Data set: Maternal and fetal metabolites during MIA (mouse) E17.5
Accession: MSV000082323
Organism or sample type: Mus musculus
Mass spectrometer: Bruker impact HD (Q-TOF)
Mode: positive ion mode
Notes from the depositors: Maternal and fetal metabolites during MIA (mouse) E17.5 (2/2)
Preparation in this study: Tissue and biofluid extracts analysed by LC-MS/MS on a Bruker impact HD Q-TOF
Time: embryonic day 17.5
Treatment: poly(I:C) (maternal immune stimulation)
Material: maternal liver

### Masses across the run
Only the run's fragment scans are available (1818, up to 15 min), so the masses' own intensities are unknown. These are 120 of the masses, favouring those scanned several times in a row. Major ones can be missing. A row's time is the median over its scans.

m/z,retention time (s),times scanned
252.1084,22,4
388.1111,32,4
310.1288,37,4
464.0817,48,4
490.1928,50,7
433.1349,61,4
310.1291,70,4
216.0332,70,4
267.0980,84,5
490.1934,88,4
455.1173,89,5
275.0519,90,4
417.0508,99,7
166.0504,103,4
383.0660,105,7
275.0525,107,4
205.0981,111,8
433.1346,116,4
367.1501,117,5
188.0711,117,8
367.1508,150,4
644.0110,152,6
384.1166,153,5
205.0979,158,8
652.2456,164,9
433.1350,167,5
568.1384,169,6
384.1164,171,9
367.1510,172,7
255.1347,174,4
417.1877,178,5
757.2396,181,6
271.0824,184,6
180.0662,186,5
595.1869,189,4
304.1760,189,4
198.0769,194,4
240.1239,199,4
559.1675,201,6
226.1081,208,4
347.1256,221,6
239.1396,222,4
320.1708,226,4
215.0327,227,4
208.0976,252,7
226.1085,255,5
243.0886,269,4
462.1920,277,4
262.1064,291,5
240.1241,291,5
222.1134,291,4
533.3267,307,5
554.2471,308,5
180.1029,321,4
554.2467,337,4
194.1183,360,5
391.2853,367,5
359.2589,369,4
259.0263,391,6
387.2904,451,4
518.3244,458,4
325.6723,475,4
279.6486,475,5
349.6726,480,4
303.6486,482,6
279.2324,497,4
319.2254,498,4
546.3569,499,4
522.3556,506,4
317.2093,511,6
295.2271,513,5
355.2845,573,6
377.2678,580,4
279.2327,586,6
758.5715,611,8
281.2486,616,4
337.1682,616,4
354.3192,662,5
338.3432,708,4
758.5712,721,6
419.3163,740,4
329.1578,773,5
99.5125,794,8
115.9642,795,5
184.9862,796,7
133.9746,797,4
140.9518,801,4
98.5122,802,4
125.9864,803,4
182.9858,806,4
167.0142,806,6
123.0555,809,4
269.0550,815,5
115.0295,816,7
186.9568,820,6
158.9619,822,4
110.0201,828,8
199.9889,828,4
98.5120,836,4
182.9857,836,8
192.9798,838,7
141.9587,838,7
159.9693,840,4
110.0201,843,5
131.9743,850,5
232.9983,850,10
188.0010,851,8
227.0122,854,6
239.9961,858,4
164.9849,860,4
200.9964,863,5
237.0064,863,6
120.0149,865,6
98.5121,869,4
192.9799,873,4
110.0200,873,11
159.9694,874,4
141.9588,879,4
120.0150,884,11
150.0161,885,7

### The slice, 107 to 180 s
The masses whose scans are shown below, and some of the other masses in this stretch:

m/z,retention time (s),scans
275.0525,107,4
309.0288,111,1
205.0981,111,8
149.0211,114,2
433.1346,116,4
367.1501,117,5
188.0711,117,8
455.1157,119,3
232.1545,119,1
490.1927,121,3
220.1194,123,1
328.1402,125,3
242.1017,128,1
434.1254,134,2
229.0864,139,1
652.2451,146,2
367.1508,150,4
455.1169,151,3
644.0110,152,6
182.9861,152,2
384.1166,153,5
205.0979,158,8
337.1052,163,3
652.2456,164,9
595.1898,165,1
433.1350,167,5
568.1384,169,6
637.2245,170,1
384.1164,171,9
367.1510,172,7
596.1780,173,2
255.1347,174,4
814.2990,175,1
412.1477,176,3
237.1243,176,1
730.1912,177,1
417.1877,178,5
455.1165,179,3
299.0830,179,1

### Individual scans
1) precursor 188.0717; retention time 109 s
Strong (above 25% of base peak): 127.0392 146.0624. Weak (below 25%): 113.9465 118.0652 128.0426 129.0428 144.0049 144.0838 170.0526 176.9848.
Composition C11H10NO2+; not identified further. A better scan would help confirm this. Some main peaks are unassigned, so the spectrum may be mixed.

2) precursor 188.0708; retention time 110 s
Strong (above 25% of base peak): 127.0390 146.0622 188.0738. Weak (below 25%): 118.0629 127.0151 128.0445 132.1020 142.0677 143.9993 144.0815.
Composition C11H10NO2+; not identified further. A better scan would help confirm this. Some main peaks are unassigned, so the spectrum may be mixed.

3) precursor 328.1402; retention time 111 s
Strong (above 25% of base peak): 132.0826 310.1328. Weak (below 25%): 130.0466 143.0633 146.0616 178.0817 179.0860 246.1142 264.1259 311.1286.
Losses from the precursor: CH2O2 + H2O to 264.1259.

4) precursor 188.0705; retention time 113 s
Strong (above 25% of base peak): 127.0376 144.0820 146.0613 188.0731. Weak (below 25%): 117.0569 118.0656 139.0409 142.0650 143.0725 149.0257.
Losses from the precursor: CH2O2 to 142.0650. Low-mass fragments fit 144.0820 C10H10N+, 142.0650 C10H8N+, 118.0656 C8H8N+.

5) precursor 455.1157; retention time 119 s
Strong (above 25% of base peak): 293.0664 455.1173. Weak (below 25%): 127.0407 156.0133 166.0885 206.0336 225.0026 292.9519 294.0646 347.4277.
Composition C18H24NaO12+; not identified further. Another ion of the same compound would help confirm this.
Annotated peaks: 293.0664 C14H13O7+; 455.1173 C18H24NaO12+ precursor

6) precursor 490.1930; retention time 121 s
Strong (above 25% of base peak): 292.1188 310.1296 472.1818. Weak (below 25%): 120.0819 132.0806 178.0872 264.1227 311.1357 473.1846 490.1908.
Likely formula C21H31NO12 ([M+H]+, ion C21H32NO12+).
Annotated peaks: 120.0819 C8H10N+; 132.0806 C9H10N+; 178.0872 C10H12NO2+; 264.1227 C14H18NO4+; 292.1188 C15H18NO5+; 310.1296 C15H20NO6+; 472.1818 C21H30NO11+ (loss of H2O); 490.1908 C21H32NO12+ precursor

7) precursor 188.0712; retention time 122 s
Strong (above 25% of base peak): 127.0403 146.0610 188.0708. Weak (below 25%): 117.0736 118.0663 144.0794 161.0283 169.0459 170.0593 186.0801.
Composition C11H10NO2+; not identified further.
Annotated peaks: 118.0663 C8H8N+ (loss of C3H2O2); 146.0610 C9H8NO+ (loss of C2H2O); 170.0593 C11H8NO+ (loss of H2O); 188.0708 C11H10NO2+ precursor

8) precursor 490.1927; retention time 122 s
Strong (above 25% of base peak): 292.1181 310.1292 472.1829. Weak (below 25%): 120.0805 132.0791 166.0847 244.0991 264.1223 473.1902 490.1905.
Likely formula C21H31NO12 ([M+H]+, ion C21H32NO12+).
Annotated peaks: 120.0805 C8H10N+; 244.0991 C14H14NO3+; 264.1223 C14H18NO4+; 292.1181 C15H18NO5+; 310.1292 C15H20NO6+; 472.1829 C21H30NO11+ (loss of H2O); 490.1905 C21H32NO12+ precursor

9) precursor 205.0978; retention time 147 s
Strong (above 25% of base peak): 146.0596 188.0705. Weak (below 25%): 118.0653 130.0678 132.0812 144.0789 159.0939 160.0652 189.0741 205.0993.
Putatively Tryptophan (C11H12N2O2, [M+H]+): NC(Cc1c[nH]c2ccccc12)C(=O)O Ambiguous: O=C(O)CNCc1c[nH]c2ccccc12 fits too. Class: Indoles and derivatives.
Annotated peaks: 118.0653 C8H8N+ (loss of C3H5NO2); 132.0812 C9H10N+ (loss of C2H3NO2); 146.0596 C9H8NO+ (loss of C2H5NO); 188.0705 C11H10NO2+ (loss of NH3); 205.0993 C11H13N2O2+ precursor

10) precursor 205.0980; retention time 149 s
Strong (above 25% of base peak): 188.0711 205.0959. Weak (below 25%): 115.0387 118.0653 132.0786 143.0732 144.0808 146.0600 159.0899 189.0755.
C11H12N2O2, [M+H]+: Tryptophan or an isomer (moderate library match). NC(Cc1c[nH]c2ccccc12)C(=O)O Alternative with the same formula: O=C(O)CNCc1c[nH]c2ccccc12.
Annotated peaks: 118.0653 C8H8N+ (loss of C3H5NO2); 144.0808 C10H10N+ (loss of CH3NO2); 146.0600 C9H8NO+ (loss of C2H5NO); 188.0711 C11H10NO2+ (loss of NH3); 205.0959 C11H13N2O2+ precursor

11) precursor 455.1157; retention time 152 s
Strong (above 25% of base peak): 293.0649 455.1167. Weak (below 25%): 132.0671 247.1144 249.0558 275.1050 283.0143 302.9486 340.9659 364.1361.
Tentative composition C18H24NaO12+.
Annotated peaks: 249.0558 C16H9O3+; 455.1167 C18H24NaO12+ precursor
Possible structures for C18H24O12 [M+Na]+ (probability): Griselinoside, COC(=O)C1=COC(OC2OC(CO)C(O)C(O)C2O)C2C(C(=O)OC)CC(=O)C12: 0.21; Asperulosidic acid, CC(=O)OCC1=CC(O)C2C(C(=O)O)=COC(OC3OC(CO)C(O)C(O)C3O)C12: 0.04; none of these: 0.75

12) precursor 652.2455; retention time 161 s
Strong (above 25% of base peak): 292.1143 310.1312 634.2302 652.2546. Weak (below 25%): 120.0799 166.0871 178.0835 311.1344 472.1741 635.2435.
Likely formula C27H41NO17 ([M+H]+, ion C27H42NO17+). A better scan would help confirm this.
Annotated peaks: 120.0799 C8H10N+; 166.0871 C9H12NO2+; 292.1143 C22H14N+; 310.1312 C15H20NO6+; 634.2302 C27H40NO16+ (loss of H2O)

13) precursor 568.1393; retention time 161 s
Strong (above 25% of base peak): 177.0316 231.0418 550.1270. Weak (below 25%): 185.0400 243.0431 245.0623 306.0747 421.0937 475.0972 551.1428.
Losses from the precursor: H2O to 550.1270. Ranked ion formulas (unconfirmed): C23H26N3O14+ 0.24; C27H26N3O9S+ 0.12.

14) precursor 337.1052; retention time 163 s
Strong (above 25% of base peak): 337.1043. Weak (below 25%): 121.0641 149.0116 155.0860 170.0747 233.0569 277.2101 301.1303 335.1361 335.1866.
Losses from the precursor: HCl to 301.1303. Low-mass fragments fit 155.0860 C12H11+.

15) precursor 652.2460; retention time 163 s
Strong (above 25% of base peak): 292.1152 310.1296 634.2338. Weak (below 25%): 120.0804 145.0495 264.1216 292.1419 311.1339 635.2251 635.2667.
Tentative composition C27H42NO17+.
Annotated peaks: 120.0804 C8H10N+; 145.0495 C6H9O4+; 264.1216 C14H18NO4+; 292.1419 C12H22NO7+; 310.1296 C15H20NO6+; 634.2338 C27H40NO16+ (loss of H2O)

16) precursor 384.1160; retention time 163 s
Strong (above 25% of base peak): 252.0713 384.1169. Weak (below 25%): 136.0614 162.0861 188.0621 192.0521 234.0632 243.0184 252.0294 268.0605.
[M+H]+ of C14H17N5O8, probably S-N6-succinyladenosine, O=C(O)CC(Nc1ncnc2c1ncn2C1OC(CO)C(O)C1O)C(=O)O. Likely class: Purine nucleosides.
Possible structures for C14H17N5O8 [M+H]+ (probability): S-N6-succinyladenosine, O=C(O)CC(Nc1ncnc2c1ncn2C1OC(CO)C(O)C1O)C(=O)O: 0.79; none of these: 0.21

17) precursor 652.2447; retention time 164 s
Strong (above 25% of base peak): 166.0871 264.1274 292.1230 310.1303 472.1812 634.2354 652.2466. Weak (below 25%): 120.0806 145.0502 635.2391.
Tentative composition C27H42NO17+.
Annotated peaks: 120.0806 C8H10N+; 145.0502 C6H9O4+; 166.0871 C9H12NO2+; 310.1303 C15H20NO6+; 472.1812 C21H30NO11+; 634.2354 C27H40NO16+ (loss of H2O); 652.2466 C27H42NO17+ precursor

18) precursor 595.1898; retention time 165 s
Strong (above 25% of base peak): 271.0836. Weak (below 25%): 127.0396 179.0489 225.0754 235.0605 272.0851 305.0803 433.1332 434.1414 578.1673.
Losses from the precursor: NH3 to 578.1673, C12H20O10 to 271.0836.

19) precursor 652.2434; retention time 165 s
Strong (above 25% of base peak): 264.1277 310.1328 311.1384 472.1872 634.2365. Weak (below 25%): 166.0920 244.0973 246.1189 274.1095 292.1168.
Tentative composition C27H42NO17+.

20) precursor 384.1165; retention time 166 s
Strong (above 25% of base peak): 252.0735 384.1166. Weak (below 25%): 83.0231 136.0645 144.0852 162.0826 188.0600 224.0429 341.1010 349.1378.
Tentatively S-N6-succinyladenosine, O=C(O)CC(Nc1ncnc2c1ncn2C1OC(CO)C(O)C1O)C(=O)O (C14H17N5O8, [M+H]+). Likely class: Purine nucleosides.
Annotated peaks: 83.0231 C3H3N2O+; 224.0429 C7H6N5O4+; 252.0735 C9H10N5O4+; 384.1166 C14H18N5O8+ precursor
Possible structures for C14H17N5O8 [M+H]+ (probability): S-N6-succinyladenosine, O=C(O)CC(Nc1ncnc2c1ncn2C1OC(CO)C(O)C1O)C(=O)O: 0.53; none of these: 0.47

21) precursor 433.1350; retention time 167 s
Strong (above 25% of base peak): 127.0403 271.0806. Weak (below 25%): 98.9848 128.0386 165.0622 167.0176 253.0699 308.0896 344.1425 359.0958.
Likely formula C18H24O12 ([M+H]+, ion C18H25O12+).
Annotated peaks: 127.0403 C6H7O3+; 167.0176 C4H7O7+; 253.0699 C12H13O6+; 271.0806 C12H15O7+; 359.0958 C15H19O10+ (loss of C3H6O2)

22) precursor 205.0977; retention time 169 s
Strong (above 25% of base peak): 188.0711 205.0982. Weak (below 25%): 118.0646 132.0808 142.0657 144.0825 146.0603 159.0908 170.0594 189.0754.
Tryptophan, C11H12N2O2, [M+H]+, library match (level 2). SMILES NC(Cc1c[nH]c2ccccc12)C(=O)O Could also be O=C(O)CNCc1c[nH]c2ccccc12. Class: Indoles and derivatives.
Annotated peaks: 118.0646 C8H8N+ (loss of C3H5NO2); 132.0808 C9H10N+ (loss of C2H3NO2); 146.0603 C9H8NO+ (loss of C2H5NO); 159.0908 C10H11N2+ (loss of CH2O2); 170.0594 C11H8NO+ (loss of H2O + NH3); 188.0711 C11H10NO2+ (loss of NH3); 205.0982 C11H13N2O2+ precursor

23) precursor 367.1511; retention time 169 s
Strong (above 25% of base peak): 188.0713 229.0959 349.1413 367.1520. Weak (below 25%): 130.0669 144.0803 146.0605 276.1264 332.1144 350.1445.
[M+H]+ of C17H22N2O7; probably 1-beta-D-Glucopyranosyl-L-tryptophan, NC(Cc1cn(C2OC(CO)C(O)C(O)C2O)c2ccccc12)C(=O)O or a near isomer.
Annotated peaks: 144.0803 C10H10N+; 146.0605 C9H8NO+; 188.0713 C11H10NO2+; 229.0959 C13H13N2O2+; 332.1144 C17H18NO6+ (loss of H2O + NH3); 349.1413 C17H21N2O6+ (loss of H2O); 367.1520 C17H23N2O7+ precursor

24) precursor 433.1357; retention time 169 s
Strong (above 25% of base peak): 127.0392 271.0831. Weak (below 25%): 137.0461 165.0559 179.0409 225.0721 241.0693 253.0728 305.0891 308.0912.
Likely formula C18H24O12 ([M+H]+, ion C18H25O12+).
Annotated peaks: 127.0392 C6H7O3+; 165.0559 C9H9O3+; 241.0693 C11H13O6+; 253.0728 C12H13O6+; 271.0831 C12H15O7+; 305.0891 C12H17O9+

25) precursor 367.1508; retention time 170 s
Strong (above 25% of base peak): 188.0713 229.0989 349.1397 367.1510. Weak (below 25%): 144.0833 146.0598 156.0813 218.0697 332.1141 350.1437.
[M+H]+ of C17H22N2O7; probably 1-beta-D-Glucopyranosyl-L-tryptophan, NC(Cc1cn(C2OC(CO)C(O)C(O)C2O)c2ccccc12)C(=O)O or a near isomer.
Annotated peaks: 146.0598 C9H8NO+; 156.0813 C11H10N+; 188.0713 C11H10NO2+; 229.0989 C13H13N2O2+; 332.1141 C17H18NO6+ (loss of H2O + NH3); 349.1397 C17H21N2O6+ (loss of H2O); 367.1510 C17H23N2O7+ precursor

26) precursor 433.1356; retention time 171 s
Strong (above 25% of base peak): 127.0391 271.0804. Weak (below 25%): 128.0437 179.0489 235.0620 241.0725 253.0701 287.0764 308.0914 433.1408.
Composition C18H25O12+; not identified further.
Annotated peaks: 127.0391 C6H7O3+; 179.0489 C13H7O+; 235.0620 C12H11O5+; 241.0725 C11H13O6+; 253.0701 C12H13O6+; 271.0804 C12H15O7+; 287.0764 C12H15O8+

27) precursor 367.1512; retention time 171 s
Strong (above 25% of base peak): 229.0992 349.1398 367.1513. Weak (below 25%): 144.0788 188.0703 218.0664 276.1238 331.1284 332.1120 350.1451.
[M+H]+ of C17H22N2O7; probably 1-beta-D-Glucopyranosyl-L-tryptophan, NC(Cc1cn(C2OC(CO)C(O)C(O)C2O)c2ccccc12)C(=O)O or a near isomer.
Annotated peaks: 188.0703 C11H10NO2+; 218.0664 C8H12NO6+; 229.0992 C13H13N2O2+; 276.1238 C15H18NO4+ (loss of C2H5NO3); 331.1284 C17H19N2O5+ (loss of 2 H2O); 332.1120 C17H18NO6+ (loss of H2O + NH3); 349.1398 C17H21N2O6+ (loss of H2O); 367.1513 C17H23N2O7+ precursor

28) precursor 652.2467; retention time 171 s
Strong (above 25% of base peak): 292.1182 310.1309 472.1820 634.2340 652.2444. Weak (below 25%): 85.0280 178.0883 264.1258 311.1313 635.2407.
Likely formula C27H41NO17 ([M+H]+, ion C27H42NO17+).
Annotated peaks: 85.0280 C4H5O2+; 292.1182 C15H18NO5+; 310.1309 C15H20NO6+; 472.1820 C21H30NO11+; 634.2340 C27H40NO16+ (loss of H2O); 652.2444 C27H42NO17+ precursor

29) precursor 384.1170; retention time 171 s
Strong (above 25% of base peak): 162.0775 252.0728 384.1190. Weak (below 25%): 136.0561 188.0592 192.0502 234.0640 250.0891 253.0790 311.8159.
Formula C14H17N5O8, ion [M+H]+. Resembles S-N6-succinyladenosine (O=C(O)CC(Nc1ncnc2c1ncn2C1OC(CO)C(O)C1O)C(=O)O) but not peak for peak; possibly an isomer. (Purine nucleosides).
Annotated peaks: 192.0502 C6H10NO6+; 252.0728 C9H10N5O4+; 384.1190 C14H18N5O8+ precursor

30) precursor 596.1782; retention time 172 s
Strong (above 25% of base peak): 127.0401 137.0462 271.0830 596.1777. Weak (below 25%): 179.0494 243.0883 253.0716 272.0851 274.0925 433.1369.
Ranked ion formulas (unconfirmed): C30H30NO12+ 0.24.

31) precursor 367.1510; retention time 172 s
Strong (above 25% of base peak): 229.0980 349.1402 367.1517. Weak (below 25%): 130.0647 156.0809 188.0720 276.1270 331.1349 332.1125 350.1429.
[M+H]+ of C17H22N2O7; probably 1-beta-D-Glucopyranosyl-L-tryptophan, NC(Cc1cn(C2OC(CO)C(O)C(O)C2O)c2ccccc12)C(=O)O or a near isomer.
Annotated peaks: 130.0647 C9H8N+; 156.0809 C11H10N+; 188.0720 C11H10NO2+; 229.0980 C13H13N2O2+; 332.1125 C17H18NO6+ (loss of H2O + NH3); 349.1402 C17H21N2O6+ (loss of H2O); 367.1517 C17H23N2O7+ precursor

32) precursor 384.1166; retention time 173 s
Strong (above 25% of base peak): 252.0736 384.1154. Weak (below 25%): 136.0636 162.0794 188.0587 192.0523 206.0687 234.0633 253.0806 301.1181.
Level 3: C14H17N5O8 | [M+H]+ | S-N6-succinyladenosine or isomer | O=C(O)CC(Nc1ncnc2c1ncn2C1OC(CO)C(O)C1O)C(=O)O.
Annotated peaks: 192.0523 C7H6N5O2+; 234.0633 C9H8N5O3+; 252.0736 C9H10N5O4+; 384.1154 C14H18N5O8+ precursor

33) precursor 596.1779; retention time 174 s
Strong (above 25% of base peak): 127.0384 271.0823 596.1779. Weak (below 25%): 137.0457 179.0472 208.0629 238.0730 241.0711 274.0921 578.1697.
Losses from the precursor: H2O to 578.1697.

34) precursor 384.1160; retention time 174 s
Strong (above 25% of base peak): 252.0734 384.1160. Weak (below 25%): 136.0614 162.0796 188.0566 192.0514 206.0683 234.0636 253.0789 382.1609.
C14H17N5O8, seen as [M+H]+. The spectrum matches S-N6-succinyladenosine, O=C(O)CC(Nc1ncnc2c1ncn2C1OC(CO)C(O)C1O)C(=O)O (MSI level 2). Regioisomers cannot be ruled out by MS2. Compound class: Nucleosides, nucleotides, and analogues > Purine nucleosides.
Annotated peaks: 206.0683 C8H8N5O2+; 234.0636 C9H8N5O3+; 252.0734 C9H10N5O4+ from *n1cnc2c(NC(CC(=O)O)C(=O)O)ncnc21; 384.1160 C14H18N5O8+ precursor

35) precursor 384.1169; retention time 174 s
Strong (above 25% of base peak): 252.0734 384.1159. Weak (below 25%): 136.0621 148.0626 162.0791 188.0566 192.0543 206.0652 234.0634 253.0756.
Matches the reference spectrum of S-N6-succinyladenosine. Formula C14H17N5O8, ion [M+H]+, structure O=C(O)CC(Nc1ncnc2c1ncn2C1OC(CO)C(O)C1O)C(=O)O.
Annotated peaks: 136.0621 C5H6N5+ protonated adenine; 148.0626 C6H6N5+; 206.0652 C7H12NO6+; 234.0634 C9H8N5O3+; 252.0734 C9H10N5O4+ from *n1cnc2c(NC(CC(=O)O)C(=O)O)ncnc21; 384.1159 C14H18N5O8+ precursor

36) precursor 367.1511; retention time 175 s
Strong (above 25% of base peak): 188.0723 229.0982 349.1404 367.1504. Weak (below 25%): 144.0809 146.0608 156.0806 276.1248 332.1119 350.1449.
[M+H]+ of C17H22N2O7; probably 1-beta-D-Glucopyranosyl-L-tryptophan, NC(Cc1cn(C2OC(CO)C(O)C(O)C2O)c2ccccc12)C(=O)O or a near isomer.
Annotated peaks: 144.0809 C10H10N+; 146.0608 C9H8NO+; 156.0806 C11H10N+; 188.0723 C11H10NO2+; 229.0982 C13H13N2O2+; 276.1248 C15H18NO4+ (loss of C2H5NO3); 332.1119 C17H18NO6+ (loss of H2O + NH3); 349.1404 C17H21N2O6+ (loss of H2O); 367.1504 C17H23N2O7+ precursor

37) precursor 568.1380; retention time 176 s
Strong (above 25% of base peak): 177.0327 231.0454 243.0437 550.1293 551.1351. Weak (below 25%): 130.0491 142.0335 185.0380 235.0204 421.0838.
Losses from the precursor: H2O to 550.1293. Ranked ion formulas (unconfirmed): C27H26N3O9S+ 0.16.

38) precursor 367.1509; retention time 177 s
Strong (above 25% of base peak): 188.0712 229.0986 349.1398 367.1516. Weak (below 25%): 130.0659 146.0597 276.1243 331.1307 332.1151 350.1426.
[M+H]+ of C17H22N2O7; probably 1-beta-D-Glucopyranosyl-L-tryptophan, NC(Cc1cn(C2OC(CO)C(O)C(O)C2O)c2ccccc12)C(=O)O or a near isomer.
Annotated peaks: 130.0659 C9H8N+; 146.0597 C9H8NO+; 188.0712 C11H10NO2+; 229.0986 C13H13N2O2+; 276.1243 C15H18NO4+ (loss of C2H5NO3); 331.1307 C17H19N2O5+ (loss of 2 H2O); 332.1151 C17H18NO6+ (loss of H2O + NH3); 349.1398 C17H21N2O6+ (loss of H2O); 367.1516 C17H23N2O7+ precursor

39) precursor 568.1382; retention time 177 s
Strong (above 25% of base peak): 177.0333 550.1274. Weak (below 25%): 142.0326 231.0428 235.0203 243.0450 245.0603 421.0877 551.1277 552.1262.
Losses from the precursor: H2O to 550.1274. Ranked ion formulas (unconfirmed): C27H26N3O9S+ 0.17.

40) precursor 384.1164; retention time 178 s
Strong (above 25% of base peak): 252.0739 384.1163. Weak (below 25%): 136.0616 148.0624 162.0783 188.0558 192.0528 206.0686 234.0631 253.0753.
Level 2: S-N6-succinyladenosine | C14H17N5O8 | [M+H]+ | O=C(O)CC(Nc1ncnc2c1ncn2C1OC(CO)C(O)C1O)C(=O)O.
Annotated peaks: 148.0624 C6H6N5+; 162.0783 C7H8N5+; 192.0528 C7H6N5O2+; 206.0686 C8H8N5O2+; 252.0739 C9H10N5O4+ from *n1cnc2c(NC(CC(=O)O)C(=O)O)ncnc21; 384.1163 C14H18N5O8+ precursor

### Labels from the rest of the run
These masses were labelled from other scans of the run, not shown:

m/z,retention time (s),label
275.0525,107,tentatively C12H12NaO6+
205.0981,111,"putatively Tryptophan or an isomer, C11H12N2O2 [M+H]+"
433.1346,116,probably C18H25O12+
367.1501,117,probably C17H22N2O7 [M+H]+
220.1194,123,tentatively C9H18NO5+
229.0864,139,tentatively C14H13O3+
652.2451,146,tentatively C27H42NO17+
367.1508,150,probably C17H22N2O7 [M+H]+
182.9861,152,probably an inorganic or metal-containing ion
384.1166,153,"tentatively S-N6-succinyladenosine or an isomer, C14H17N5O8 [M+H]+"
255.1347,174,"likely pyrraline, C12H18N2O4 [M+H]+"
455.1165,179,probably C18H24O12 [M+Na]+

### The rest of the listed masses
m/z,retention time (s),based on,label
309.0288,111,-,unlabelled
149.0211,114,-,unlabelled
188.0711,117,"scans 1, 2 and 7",probably C11H10NO2+ (the spectrum may be mixed)
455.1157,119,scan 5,probably C18H24NaO12+
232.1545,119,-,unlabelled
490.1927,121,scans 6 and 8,probably C21H31NO12 [M+H]+
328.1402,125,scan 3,unlabelled
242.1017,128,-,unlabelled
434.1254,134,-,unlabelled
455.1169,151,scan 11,tentatively C18H24NaO12+
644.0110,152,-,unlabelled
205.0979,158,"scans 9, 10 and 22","putatively Tryptophan or an isomer, C11H12N2O2 [M+H]+"
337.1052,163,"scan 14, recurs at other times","unlabelled (perhaps background, or a peak's tail)"
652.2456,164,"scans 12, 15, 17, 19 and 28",probably C27H41NO17 [M+H]+
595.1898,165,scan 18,unlabelled
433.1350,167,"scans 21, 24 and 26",probably C18H24O12 [M+H]+
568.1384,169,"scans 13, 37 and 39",unlabelled
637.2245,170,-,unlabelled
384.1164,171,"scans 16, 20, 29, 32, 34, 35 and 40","likely S-N6-succinyladenosine, C14H17N5O8 [M+H]+"
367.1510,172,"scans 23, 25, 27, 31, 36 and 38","likely 1-beta-D-Glucopyranosyl-L-tryptophan or an isomer, C17H22N2O7 [M+H]+"
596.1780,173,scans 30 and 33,unlabelled
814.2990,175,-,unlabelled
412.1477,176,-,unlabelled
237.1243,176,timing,probably [M+H-H2O]+ of the molecule that gives 255.1347 (likely pyrraline)
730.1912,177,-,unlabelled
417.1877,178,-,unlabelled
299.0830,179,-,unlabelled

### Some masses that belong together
- At 174 s, 2 masses probably come from one molecule, likely pyrraline (C12H18N2O4): 255.1347 [M+H]+ and 237.1243 [M+H-H2O]+.